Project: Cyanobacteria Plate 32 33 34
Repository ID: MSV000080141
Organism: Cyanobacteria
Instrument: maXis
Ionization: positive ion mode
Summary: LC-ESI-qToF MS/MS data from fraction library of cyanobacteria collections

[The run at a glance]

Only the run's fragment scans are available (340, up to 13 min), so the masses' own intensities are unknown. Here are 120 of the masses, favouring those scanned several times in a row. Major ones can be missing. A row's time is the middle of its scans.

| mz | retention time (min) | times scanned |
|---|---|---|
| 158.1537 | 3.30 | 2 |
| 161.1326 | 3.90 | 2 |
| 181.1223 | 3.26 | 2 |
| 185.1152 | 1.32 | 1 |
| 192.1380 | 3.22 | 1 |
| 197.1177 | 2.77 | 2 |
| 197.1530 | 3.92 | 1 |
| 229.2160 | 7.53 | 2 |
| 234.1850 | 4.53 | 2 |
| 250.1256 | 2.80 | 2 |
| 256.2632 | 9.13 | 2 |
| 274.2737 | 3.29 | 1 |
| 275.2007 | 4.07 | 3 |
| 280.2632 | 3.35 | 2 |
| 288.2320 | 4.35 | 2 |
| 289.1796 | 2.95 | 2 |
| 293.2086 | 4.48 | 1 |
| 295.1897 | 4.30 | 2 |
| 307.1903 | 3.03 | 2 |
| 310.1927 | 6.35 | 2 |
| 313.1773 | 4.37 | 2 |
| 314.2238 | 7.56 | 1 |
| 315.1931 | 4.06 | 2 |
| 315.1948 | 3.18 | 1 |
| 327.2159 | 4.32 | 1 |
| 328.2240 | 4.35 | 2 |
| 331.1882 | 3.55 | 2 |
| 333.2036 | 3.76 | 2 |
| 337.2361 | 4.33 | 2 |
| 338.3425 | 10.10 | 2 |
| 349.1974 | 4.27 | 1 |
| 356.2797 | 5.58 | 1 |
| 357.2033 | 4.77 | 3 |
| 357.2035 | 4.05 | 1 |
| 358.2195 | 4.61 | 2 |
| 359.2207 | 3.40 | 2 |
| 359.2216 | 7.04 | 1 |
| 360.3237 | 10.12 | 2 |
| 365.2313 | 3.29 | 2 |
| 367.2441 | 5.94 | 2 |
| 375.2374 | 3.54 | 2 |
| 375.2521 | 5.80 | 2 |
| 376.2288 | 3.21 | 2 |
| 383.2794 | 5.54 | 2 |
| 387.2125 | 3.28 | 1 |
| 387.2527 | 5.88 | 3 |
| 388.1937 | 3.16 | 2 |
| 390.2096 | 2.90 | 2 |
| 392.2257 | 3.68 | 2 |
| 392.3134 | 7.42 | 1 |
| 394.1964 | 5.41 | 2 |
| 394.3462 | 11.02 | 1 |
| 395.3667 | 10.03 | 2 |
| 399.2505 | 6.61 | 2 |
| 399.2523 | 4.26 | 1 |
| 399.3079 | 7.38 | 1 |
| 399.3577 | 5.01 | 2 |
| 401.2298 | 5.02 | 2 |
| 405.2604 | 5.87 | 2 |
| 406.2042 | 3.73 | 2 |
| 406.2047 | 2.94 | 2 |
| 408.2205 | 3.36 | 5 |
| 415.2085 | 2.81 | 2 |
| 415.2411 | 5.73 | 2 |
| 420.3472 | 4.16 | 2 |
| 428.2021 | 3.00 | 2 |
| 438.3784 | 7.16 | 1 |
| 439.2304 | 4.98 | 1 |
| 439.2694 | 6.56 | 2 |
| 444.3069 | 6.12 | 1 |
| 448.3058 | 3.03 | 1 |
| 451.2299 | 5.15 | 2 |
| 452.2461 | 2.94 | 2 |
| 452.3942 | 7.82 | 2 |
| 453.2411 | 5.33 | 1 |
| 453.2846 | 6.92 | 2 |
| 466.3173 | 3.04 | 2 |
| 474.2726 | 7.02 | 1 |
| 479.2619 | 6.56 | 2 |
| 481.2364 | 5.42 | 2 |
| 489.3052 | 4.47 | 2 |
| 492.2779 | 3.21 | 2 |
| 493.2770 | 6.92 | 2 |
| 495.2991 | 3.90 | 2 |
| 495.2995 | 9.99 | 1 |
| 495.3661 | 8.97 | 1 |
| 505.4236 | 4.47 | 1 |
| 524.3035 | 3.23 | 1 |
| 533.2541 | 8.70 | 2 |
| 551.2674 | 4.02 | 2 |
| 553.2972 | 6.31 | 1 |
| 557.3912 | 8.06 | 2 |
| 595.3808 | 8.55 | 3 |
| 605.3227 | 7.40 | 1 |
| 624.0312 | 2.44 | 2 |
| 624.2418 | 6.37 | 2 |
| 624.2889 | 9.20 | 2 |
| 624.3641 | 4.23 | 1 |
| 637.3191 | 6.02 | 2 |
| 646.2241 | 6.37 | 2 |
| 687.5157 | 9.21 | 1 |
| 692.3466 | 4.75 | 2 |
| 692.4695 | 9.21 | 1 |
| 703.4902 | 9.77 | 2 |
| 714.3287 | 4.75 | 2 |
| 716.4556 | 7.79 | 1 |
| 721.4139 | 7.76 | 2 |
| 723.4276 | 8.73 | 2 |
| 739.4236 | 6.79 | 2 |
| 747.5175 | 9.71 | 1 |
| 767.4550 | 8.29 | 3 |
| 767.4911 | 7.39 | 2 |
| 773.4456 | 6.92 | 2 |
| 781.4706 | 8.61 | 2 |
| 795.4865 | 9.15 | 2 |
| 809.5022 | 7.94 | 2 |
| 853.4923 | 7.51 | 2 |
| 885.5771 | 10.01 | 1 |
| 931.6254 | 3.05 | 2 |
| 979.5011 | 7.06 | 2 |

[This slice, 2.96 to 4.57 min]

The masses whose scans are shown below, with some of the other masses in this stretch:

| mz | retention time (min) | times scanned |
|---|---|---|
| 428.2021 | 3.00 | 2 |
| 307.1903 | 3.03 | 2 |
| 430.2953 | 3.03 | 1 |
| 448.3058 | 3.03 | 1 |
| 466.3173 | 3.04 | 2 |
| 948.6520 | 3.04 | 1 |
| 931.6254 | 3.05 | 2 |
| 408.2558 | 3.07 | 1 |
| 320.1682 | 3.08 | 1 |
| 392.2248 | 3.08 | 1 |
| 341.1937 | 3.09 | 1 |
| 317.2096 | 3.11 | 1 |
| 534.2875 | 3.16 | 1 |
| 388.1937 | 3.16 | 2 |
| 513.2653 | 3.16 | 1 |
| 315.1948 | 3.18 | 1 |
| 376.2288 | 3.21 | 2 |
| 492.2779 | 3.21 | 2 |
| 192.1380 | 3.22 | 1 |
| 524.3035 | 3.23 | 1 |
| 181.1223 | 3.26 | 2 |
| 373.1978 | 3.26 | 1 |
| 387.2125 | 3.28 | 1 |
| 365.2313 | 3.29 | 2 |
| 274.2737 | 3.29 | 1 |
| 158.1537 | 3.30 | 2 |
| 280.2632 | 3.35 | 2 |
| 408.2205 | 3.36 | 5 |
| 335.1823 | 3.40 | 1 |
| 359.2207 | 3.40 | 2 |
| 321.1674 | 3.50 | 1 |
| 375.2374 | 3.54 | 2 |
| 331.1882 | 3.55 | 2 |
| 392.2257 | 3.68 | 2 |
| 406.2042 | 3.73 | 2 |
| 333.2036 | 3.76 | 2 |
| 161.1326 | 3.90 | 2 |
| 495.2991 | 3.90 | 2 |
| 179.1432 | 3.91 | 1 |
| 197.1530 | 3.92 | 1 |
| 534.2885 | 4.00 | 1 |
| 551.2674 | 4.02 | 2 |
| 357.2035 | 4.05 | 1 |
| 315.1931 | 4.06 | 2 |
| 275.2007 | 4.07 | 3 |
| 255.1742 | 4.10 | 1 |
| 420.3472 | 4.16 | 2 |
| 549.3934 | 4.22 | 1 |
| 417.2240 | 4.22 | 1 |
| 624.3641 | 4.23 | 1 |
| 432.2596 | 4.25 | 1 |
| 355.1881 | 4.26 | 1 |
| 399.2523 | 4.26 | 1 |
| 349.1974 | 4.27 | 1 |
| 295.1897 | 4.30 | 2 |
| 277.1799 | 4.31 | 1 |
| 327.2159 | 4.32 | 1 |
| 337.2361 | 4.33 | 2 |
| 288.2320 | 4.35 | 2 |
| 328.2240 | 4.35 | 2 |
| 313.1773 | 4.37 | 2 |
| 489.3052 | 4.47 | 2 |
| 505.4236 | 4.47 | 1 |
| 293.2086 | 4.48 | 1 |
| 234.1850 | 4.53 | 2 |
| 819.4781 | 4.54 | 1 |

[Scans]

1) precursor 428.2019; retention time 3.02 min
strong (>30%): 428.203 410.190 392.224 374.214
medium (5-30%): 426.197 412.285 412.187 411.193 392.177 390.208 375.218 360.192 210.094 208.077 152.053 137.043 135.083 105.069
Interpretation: Neutral losses: H2O to 410.190, HCl to 392.224. Fragments with one fitting formula: 105.069 C8H9+.

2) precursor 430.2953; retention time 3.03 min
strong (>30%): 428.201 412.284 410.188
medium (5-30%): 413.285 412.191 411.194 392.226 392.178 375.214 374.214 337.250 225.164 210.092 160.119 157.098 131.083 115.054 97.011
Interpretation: Best ion formula, uncertain: C26H40NO4+. Some main peaks are unassigned, so the spectrum may be mixed.

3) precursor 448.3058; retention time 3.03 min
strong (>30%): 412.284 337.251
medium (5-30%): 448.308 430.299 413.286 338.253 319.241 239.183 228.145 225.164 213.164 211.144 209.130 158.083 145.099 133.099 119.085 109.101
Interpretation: Neutral losses: 2 H2O to 412.284. Fragments with one fitting formula: 119.085 C9H11+, 109.101 C8H13+.

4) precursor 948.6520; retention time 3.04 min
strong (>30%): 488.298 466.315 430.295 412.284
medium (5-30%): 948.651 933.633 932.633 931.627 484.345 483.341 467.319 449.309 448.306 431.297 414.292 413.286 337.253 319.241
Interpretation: [2M+NH4]+ of C26H43NO6; a weak lead is glycocholic acid, CC(CCC(=O)NCC(=O)O)C1CCC2C3C(O)CC4CC(O)CCC4(C)C3CC(O)C12C or something close to it. This ion alone may not settle the call. Confidence 0.62.
Annotated peaks:
- 948.651 precursor
- 932.633 C52H88N2O12+•
- 931.627 C52H87N2O12+ (loss of NH3)
- 483.341 C26H47N2O6+
- 449.309 C23H45O8+
- 448.306 C26H42NO5+
- 430.295 C26H40NO4+
- 412.284 C26H38NO3+
- 337.253 C24H33O+
- 319.241 C24H31+

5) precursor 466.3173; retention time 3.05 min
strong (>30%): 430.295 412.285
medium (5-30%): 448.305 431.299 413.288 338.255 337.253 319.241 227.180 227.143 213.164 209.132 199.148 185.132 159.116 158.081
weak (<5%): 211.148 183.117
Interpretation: Comes out with scan 4, and the two masses fit one molecule, C26H43NO6, as [2M+NH4]+ there and [M+H]+ here. [M+H]+ of glycocholic acid (C26H43NO6); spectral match. C12(C)CCC(O)CC1CC(O)C1C2CC(O)C2(C)C(C(C)CCC(=O)NCC(=O)O)CCC12.
Annotated peaks:
- 448.305 C26H42NO5+ (loss of H2O)
- 430.295 C26H40NO4+ (loss of 2 H2O)
- 412.285 C26H38NO3+ (loss of 3 H2O)
- 337.253 C24H33O+
- 319.241 C24H31+
- 227.180 C17H23+
- 227.143 C16H19O+
- 213.164 C16H21+
- 211.148 C16H19+
- 209.132 C16H17+
- 199.148 C15H19+
- 185.132 C14H17+
- 183.117 C14H15+
- 159.116 C12H15+
- 158.081 C7H12NO3+

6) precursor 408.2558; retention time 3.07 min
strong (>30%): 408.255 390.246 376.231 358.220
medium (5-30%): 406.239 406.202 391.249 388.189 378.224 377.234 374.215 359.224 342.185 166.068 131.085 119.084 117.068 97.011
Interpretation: Neutral losses: H2O to 390.246, CH4O to 376.231. Fragments with one fitting formula: 131.085 C10H11+. Candidate ion formulas, none certain: C23H38NO3S+ 0.41.

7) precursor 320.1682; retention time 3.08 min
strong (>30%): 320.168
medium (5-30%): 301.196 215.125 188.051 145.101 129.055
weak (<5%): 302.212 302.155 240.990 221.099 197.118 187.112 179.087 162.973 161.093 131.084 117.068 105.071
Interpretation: Best ion formula, uncertain: C18H26NO2S+. A better scan would help confirm this.

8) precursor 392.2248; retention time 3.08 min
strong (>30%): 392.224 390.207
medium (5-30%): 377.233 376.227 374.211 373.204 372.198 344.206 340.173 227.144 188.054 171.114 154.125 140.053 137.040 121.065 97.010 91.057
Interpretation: Unassigned.

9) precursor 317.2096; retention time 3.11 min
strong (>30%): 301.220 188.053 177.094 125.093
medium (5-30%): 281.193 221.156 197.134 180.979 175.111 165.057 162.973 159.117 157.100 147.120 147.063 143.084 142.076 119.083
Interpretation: Fragments with one fitting formula: 159.117 C12H15+.

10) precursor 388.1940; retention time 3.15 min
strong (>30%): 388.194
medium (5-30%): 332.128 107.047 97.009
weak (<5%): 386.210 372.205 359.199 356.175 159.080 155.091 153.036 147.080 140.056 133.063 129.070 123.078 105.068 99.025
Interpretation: Fragments with one fitting formula: 129.070 C10H9+.

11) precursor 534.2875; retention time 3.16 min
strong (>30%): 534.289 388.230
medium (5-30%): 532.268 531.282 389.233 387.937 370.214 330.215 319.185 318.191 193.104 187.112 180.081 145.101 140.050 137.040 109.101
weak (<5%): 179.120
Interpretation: Neutral losses: C6H10O4 to 388.230. Fragments with one fitting formula: 145.101 C11H13+, 109.101 C8H13+.

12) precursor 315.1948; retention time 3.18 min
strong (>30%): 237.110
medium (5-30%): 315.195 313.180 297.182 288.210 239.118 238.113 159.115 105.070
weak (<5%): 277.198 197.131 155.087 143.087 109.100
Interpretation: Best ion formula, uncertain: C20H27O3+. A better scan would help confirm this. Some main peaks are unassigned, so the spectrum may be mixed.

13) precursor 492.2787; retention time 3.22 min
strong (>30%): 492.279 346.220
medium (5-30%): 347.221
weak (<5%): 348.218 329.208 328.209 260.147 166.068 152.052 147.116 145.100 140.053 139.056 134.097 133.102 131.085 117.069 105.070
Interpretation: Best ion formula, uncertain: C27H42NO5S+. Confidence 0.81.
Annotated peaks:
- 492.279 precursor
- 346.220 C21H32NOS+ (loss of C6H10O4)
- 328.209 C21H30NS+ (loss of C6H12O5)
- 260.147 C16H22NS+
- 166.068 C9H12NS+
- 152.052 C8H10NS+
- 147.116 C11H15+
- 145.100 C11H13+
- 140.053 C7H10NS+
- 131.085 C10H11+
- 117.069 C9H9+
- 105.070 C8H9+

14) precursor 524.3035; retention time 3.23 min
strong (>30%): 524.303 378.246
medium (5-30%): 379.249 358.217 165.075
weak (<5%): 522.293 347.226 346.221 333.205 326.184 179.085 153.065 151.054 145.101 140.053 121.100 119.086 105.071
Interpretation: Best ion formula, uncertain: C28H46NO6S+. Confidence 0.68.
Annotated peaks:
- 524.303 precursor
- 378.246 C22H36NO2S+ (loss of C6H10O4)
- 358.217 C25H28NO+
- 347.226 C18H35O4S+ (loss of C10H11NO2)
- 333.205 C20H29O4+ (loss of C8H17NO2S)
- 179.085 C14H11+
- 165.075 C6H13O5+
- 151.054 C12H7+
- 145.101 C11H13+
- 140.053 C7H10NS+
- 119.086 C9H11+
- 105.071 C8H9+

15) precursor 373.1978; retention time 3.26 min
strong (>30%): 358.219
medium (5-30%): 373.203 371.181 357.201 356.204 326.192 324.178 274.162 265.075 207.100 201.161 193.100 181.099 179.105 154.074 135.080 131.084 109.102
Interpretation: Best ion formula, uncertain: C20H30NaO5+. A better scan would help confirm this. Some main peaks are unassigned, so the spectrum may be mixed.

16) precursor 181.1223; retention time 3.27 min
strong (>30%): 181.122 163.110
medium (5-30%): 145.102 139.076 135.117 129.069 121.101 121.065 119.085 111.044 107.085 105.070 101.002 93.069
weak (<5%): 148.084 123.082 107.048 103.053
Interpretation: Likely Dihydroactinidiolide, CC1(C)CCCC2(C)OC(=O)C=C12 (C11H16O2, [M+H]+). Confidence 0.80.
Possible structures for C11H16O2 [M+H]+ (probability):
- Dihydroactinidiolide, CC1(C)CCCC2(C)OC(=O)C=C12: 80%
- other: 20%
Annotated peaks:
- 181.122 precursor
- 145.102 C11H13+ (loss of 2 H2O)
- 139.076 C8H11O2+ (loss of C3H6)
- 135.117 C10H15+ (loss of CH2O2)
- 121.101 C9H13+ (loss of C2H4O2)
- 121.065 C8H9O+ (loss of C3H8O)
- 119.085 C9H11+ (loss of C2H6O2)
- 111.044 C6H7O2+ (loss of C5H10)
- 107.085 C8H11+ (loss of C3H6O2)
- 107.048 C7H7O+ (loss of C4H10O)
- 105.070 C8H9+ (loss of C3H8O2)

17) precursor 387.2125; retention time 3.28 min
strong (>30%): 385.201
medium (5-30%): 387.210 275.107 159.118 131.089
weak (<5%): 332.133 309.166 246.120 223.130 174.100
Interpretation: Best ion formula, uncertain: C21H32NaO5+. This ion alone may not settle the call.

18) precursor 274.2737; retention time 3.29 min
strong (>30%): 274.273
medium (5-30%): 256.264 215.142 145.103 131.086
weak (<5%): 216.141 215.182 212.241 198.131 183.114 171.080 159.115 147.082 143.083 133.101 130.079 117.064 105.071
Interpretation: Composition C16H36NO2+; not identified further. A better scan would help confirm this.

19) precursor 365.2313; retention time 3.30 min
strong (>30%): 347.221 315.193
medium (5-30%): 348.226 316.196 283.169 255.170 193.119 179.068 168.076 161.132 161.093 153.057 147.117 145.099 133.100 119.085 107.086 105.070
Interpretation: Likely formula C21H32O5 ([M+H]+, ion C21H33O5+). Confidence 0.82.
Annotated peaks:
- 347.221 C21H31O4+ (loss of H2O)
- 315.193 C20H27O3+
- 283.169 C19H23O2+
- 161.132 C12H17+
- 147.117 C11H15+
- 133.100 C10H13+
- 119.085 C9H11+
- 107.086 C8H11+
- 105.070 C8H9+

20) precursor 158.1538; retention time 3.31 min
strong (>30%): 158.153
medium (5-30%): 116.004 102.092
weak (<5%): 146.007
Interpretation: Likely formula C9H19NO ([M+H]+, ion C9H20NO+).

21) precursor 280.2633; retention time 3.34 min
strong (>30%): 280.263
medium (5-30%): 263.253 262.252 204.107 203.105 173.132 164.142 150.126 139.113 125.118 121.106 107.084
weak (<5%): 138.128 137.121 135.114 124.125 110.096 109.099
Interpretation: Best ion formula, uncertain: C18H34NO+. A better scan would help confirm this.

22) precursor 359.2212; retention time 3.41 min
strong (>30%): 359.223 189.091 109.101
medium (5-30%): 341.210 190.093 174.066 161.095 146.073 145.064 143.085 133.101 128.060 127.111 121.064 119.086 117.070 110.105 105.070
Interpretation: Likely formula C22H30O4 ([M+H]+, ion C22H31O4+). Confidence 0.84.
Possible structures for C22H30O4 [M+H]+ (probability):
- CC(C=CC=C(C)C(=O)CC12OC1(C)CC(O)CC2(C)C)=CC=CC=O (in silico): 11%
- other: 89%
Annotated peaks:
- 359.223 precursor
- 341.210 C22H29O3+ (loss of H2O)
- 189.091 C12H13O2+ (loss of C10H18O2)
- 146.073 C10H10O+•
- 145.064 C10H9O+
- 143.085 C11H11+
- 133.101 C10H13+
- 127.111 C8H15O+
- 121.064 C8H9O+
- 119.086 C9H11+
- 117.070 C9H9+
- 109.101 C8H13+
- 105.070 C8H9+

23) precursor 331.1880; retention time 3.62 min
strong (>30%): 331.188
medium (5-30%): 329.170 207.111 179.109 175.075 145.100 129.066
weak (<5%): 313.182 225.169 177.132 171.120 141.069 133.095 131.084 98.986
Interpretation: Best ion formula, uncertain: C18H28NaO4+. A better scan would help confirm this.

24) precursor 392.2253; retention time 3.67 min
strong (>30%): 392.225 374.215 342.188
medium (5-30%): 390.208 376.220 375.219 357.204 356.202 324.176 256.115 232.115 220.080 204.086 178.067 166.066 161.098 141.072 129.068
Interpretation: Neutral losses: H2O to 374.215, 2 H2O to 356.202.

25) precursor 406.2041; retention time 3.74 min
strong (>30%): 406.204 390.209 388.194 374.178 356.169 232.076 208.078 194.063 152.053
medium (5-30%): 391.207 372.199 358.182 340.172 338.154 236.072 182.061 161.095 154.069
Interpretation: Neutral losses: H2O to 388.194, CH4O to 374.178. Candidate ion formulas, none certain: C22H32NO4S+ 0.69. The first would be C22H31NO4S as [M+H]+. Assuming C22H32NO4S+: fragment formulas: 388.194 C22H30NO3S+, 374.178 C21H28NO3S+, 358.182 C21H28NO2S+, 356.169 C21H26NO2S+, 340.172 C21H26NOS+, 236.072 C12H14NO2S+, 208.078 C11H14NOS+, 194.063 C10H12NOS+, 161.095 C11H13O+, 154.069 C8H12NS+, 152.053 C8H10NS+.

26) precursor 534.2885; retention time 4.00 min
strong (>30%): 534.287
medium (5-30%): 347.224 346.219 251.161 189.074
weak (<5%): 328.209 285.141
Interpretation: Best ion formula, uncertain: C29H44NO6S+. Confidence 0.59.
Possible structures for C29H43NO6S [M+H]+ (probability):
- CCC1C(=O)C2(CCC2)C(O)CC(=O)OC(C(C)=Cc2csc(C)n2)CC2OC2(C)CCCC(C)C1O: 43%
- other: 57%
Annotated peaks:
- 534.287 precursor
- 346.219 C21H32NOS+ (loss of C8H12O5)
- 328.209 C21H30NS+
- 285.141 C14H23NO3S+•
- 189.074 C12H13S+

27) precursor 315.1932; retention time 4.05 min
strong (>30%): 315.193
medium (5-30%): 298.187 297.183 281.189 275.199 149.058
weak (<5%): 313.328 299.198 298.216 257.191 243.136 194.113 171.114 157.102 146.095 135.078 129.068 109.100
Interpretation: Best ion formula, uncertain: C18H28NaO3+. Confidence 0.74.
Annotated peaks:
- 315.193 precursor
- 297.183 C18H26NaO2+ (loss of H2O)
- 257.191 C18H25O+
- 157.102 C12H13+
- 149.058 C7H10NaO2+ (loss of C11H18O)
- 135.078 C7H12NaO+ (loss of C11H16O2)
- 109.100 C8H13+

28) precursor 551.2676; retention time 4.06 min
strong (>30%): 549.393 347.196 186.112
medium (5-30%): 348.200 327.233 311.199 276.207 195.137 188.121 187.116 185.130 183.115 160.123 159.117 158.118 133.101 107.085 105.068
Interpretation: Fragments with one fitting formula: 159.117 C12H15+, 158.118 C8H16NO2+, 133.101 C10H13+, 107.085 C8H11+.

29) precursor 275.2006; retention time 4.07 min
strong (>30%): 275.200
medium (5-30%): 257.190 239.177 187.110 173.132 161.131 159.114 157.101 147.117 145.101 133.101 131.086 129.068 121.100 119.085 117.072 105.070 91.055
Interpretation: Composition C18H27O2+; not identified further. A better scan would help confirm this. Confidence 0.98.
Annotated peaks:
- 275.200 precursor
- 257.190 C18H25O+ (loss of H2O)
- 173.132 C13H17+ (loss of C5H10O2)
- 157.101 C12H13+ (loss of C6H14O2)
- 147.117 C11H15+ (loss of C7H12O2)
- 145.101 C11H13+ (loss of C7H14O2)
- 133.101 C10H13+ (loss of C8H14O2)
- 131.086 C10H11+ (loss of C8H16O2)
- 119.085 C9H11+ (loss of C9H16O2)
- 105.070 C8H9+ (loss of C10H18O2)
- 91.055 C7H7+ (loss of C11H20O2)

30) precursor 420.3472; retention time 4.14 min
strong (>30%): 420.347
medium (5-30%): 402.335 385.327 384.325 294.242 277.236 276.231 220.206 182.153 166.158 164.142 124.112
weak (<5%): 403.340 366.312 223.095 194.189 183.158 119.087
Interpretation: Likely formula C26H45NO3 ([M+H]+, ion C26H46NO3+). Confidence 0.79.
Annotated peaks:
- 420.347 precursor
- 402.335 C26H44NO2+ (loss of H2O)
- 384.325 C26H42NO+ (loss of 2 H2O)
- 294.242 C18H32NO2+ (loss of C8H14O)
- 276.231 C18H30NO+ (loss of C8H16O2)
- 220.206 C15H26N+
- 182.153 C11H20NO+
- 164.142 C11H18N+
- 124.112 C8H14N+

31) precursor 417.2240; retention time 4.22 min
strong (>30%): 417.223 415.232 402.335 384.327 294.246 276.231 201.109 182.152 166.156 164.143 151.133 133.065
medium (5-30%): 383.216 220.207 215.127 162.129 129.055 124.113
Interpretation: Fragments with one fitting formula: 164.143 C11H18N+, 129.055 C6H9O3+.

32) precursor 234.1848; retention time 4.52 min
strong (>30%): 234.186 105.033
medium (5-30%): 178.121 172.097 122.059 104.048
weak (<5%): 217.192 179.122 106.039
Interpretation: Composition C15H24NO+; not identified further. A better scan would help confirm this.

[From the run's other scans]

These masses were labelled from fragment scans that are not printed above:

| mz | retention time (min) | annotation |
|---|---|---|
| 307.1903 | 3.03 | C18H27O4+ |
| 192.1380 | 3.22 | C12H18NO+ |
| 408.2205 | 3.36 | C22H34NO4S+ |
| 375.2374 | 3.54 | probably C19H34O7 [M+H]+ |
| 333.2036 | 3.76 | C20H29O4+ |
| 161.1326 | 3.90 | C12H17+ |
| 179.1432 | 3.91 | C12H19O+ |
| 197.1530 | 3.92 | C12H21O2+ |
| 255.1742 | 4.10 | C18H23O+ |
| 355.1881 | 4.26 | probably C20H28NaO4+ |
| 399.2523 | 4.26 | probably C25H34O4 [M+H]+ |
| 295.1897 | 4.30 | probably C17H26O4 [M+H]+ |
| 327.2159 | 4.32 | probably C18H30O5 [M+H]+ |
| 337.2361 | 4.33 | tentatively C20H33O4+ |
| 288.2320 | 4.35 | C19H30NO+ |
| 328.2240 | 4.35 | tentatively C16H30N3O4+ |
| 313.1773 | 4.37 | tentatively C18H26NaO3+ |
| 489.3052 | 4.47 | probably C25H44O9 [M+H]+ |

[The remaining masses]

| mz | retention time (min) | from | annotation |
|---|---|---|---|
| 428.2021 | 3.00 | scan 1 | unknown |
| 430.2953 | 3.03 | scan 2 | tentatively C26H40NO4+ (the spectrum may be mixed) |
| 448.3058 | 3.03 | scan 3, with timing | probably [M+H-H2O]+ of the molecule that gives 466.3173 (putatively glycocholic acid) |
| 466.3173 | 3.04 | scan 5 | putatively glycocholic acid, C26H43NO6 [M+H]+ |
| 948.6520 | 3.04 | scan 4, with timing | probably [2M+NH4]+ of the molecule that gives 466.3173 (putatively glycocholic acid) |
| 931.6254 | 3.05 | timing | probably [2M+H]+ of the molecule that gives 466.3173 (putatively glycocholic acid) |
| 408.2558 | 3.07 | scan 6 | unknown |
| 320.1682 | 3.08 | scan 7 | tentatively C18H26NO2S+ |
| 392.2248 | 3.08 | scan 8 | unknown |
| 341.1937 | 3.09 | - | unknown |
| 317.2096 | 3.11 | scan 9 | unknown |
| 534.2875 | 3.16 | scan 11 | unknown |
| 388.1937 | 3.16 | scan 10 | unknown |
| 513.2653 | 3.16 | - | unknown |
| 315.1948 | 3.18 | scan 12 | tentatively C20H27O3+ (the spectrum may be mixed) |
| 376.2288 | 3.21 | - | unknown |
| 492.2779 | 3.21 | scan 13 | tentatively C27H42NO5S+ |
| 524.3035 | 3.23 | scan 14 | tentatively C28H46NO6S+ |
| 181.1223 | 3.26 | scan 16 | likely Dihydroactinidiolide, C11H16O2 [M+H]+ |
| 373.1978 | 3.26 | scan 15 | tentatively C20H30NaO5+ (the spectrum may be mixed) |
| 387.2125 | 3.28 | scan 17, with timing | probably [M+Na]+ of the molecule that gives 365.2313 (C21H32O5) |
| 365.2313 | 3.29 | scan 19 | probably C21H32O5 [M+H]+ |
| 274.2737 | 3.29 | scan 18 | probably C16H36NO2+ |
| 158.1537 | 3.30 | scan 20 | probably C9H19NO [M+H]+ |
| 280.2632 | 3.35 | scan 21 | tentatively C18H34NO+ |
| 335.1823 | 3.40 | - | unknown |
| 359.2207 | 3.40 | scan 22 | probably C22H30O4 [M+H]+ |
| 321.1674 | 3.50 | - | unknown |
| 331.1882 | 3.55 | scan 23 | tentatively C18H28NaO4+ |
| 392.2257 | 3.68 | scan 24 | unknown |
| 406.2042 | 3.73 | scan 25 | unknown |
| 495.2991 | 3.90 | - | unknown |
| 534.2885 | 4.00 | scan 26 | tentatively C29H44NO6S+ |
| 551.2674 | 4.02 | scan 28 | unknown |
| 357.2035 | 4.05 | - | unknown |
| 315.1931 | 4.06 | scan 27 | tentatively C18H28NaO3+ |
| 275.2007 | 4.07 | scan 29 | probably C18H27O2+ |
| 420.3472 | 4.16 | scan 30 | probably C26H45NO3 [M+H]+ |
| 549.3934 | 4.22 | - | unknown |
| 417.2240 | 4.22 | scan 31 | unknown |
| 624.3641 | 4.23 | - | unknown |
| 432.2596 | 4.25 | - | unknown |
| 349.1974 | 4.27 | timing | probably [M+Na]+ of the molecule that gives 327.2159 (C18H30O5) |
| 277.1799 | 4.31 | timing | probably [M+H-H2O]+ of the molecule that gives 295.1897 (C17H26O4) |
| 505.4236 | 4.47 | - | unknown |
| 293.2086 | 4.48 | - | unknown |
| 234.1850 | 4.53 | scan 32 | probably C15H24NO+ |
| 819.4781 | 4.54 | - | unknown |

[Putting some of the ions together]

- At 3.04 min, 4 masses probably come from one molecule, putatively glycocholic acid (C26H43NO6): 466.3173 [M+H]+, 448.3058 [M+H-H2O]+, 931.6254 [2M+H]+ and 948.6520 [2M+NH4]+.
- At 3.29 min, 2 masses probably come from one molecule, C21H32O5: 365.2313 [M+H]+ and 387.2125 [M+Na]+.
- At 4.30 min, 2 masses probably come from one molecule, C17H26O4: 295.1897 [M+H]+ and 277.1799 [M+H-H2O]+.
- At 4.32 min, 2 masses probably come from one molecule, C18H30O5: 327.2159 [M+H]+ and 349.1974 [M+Na]+.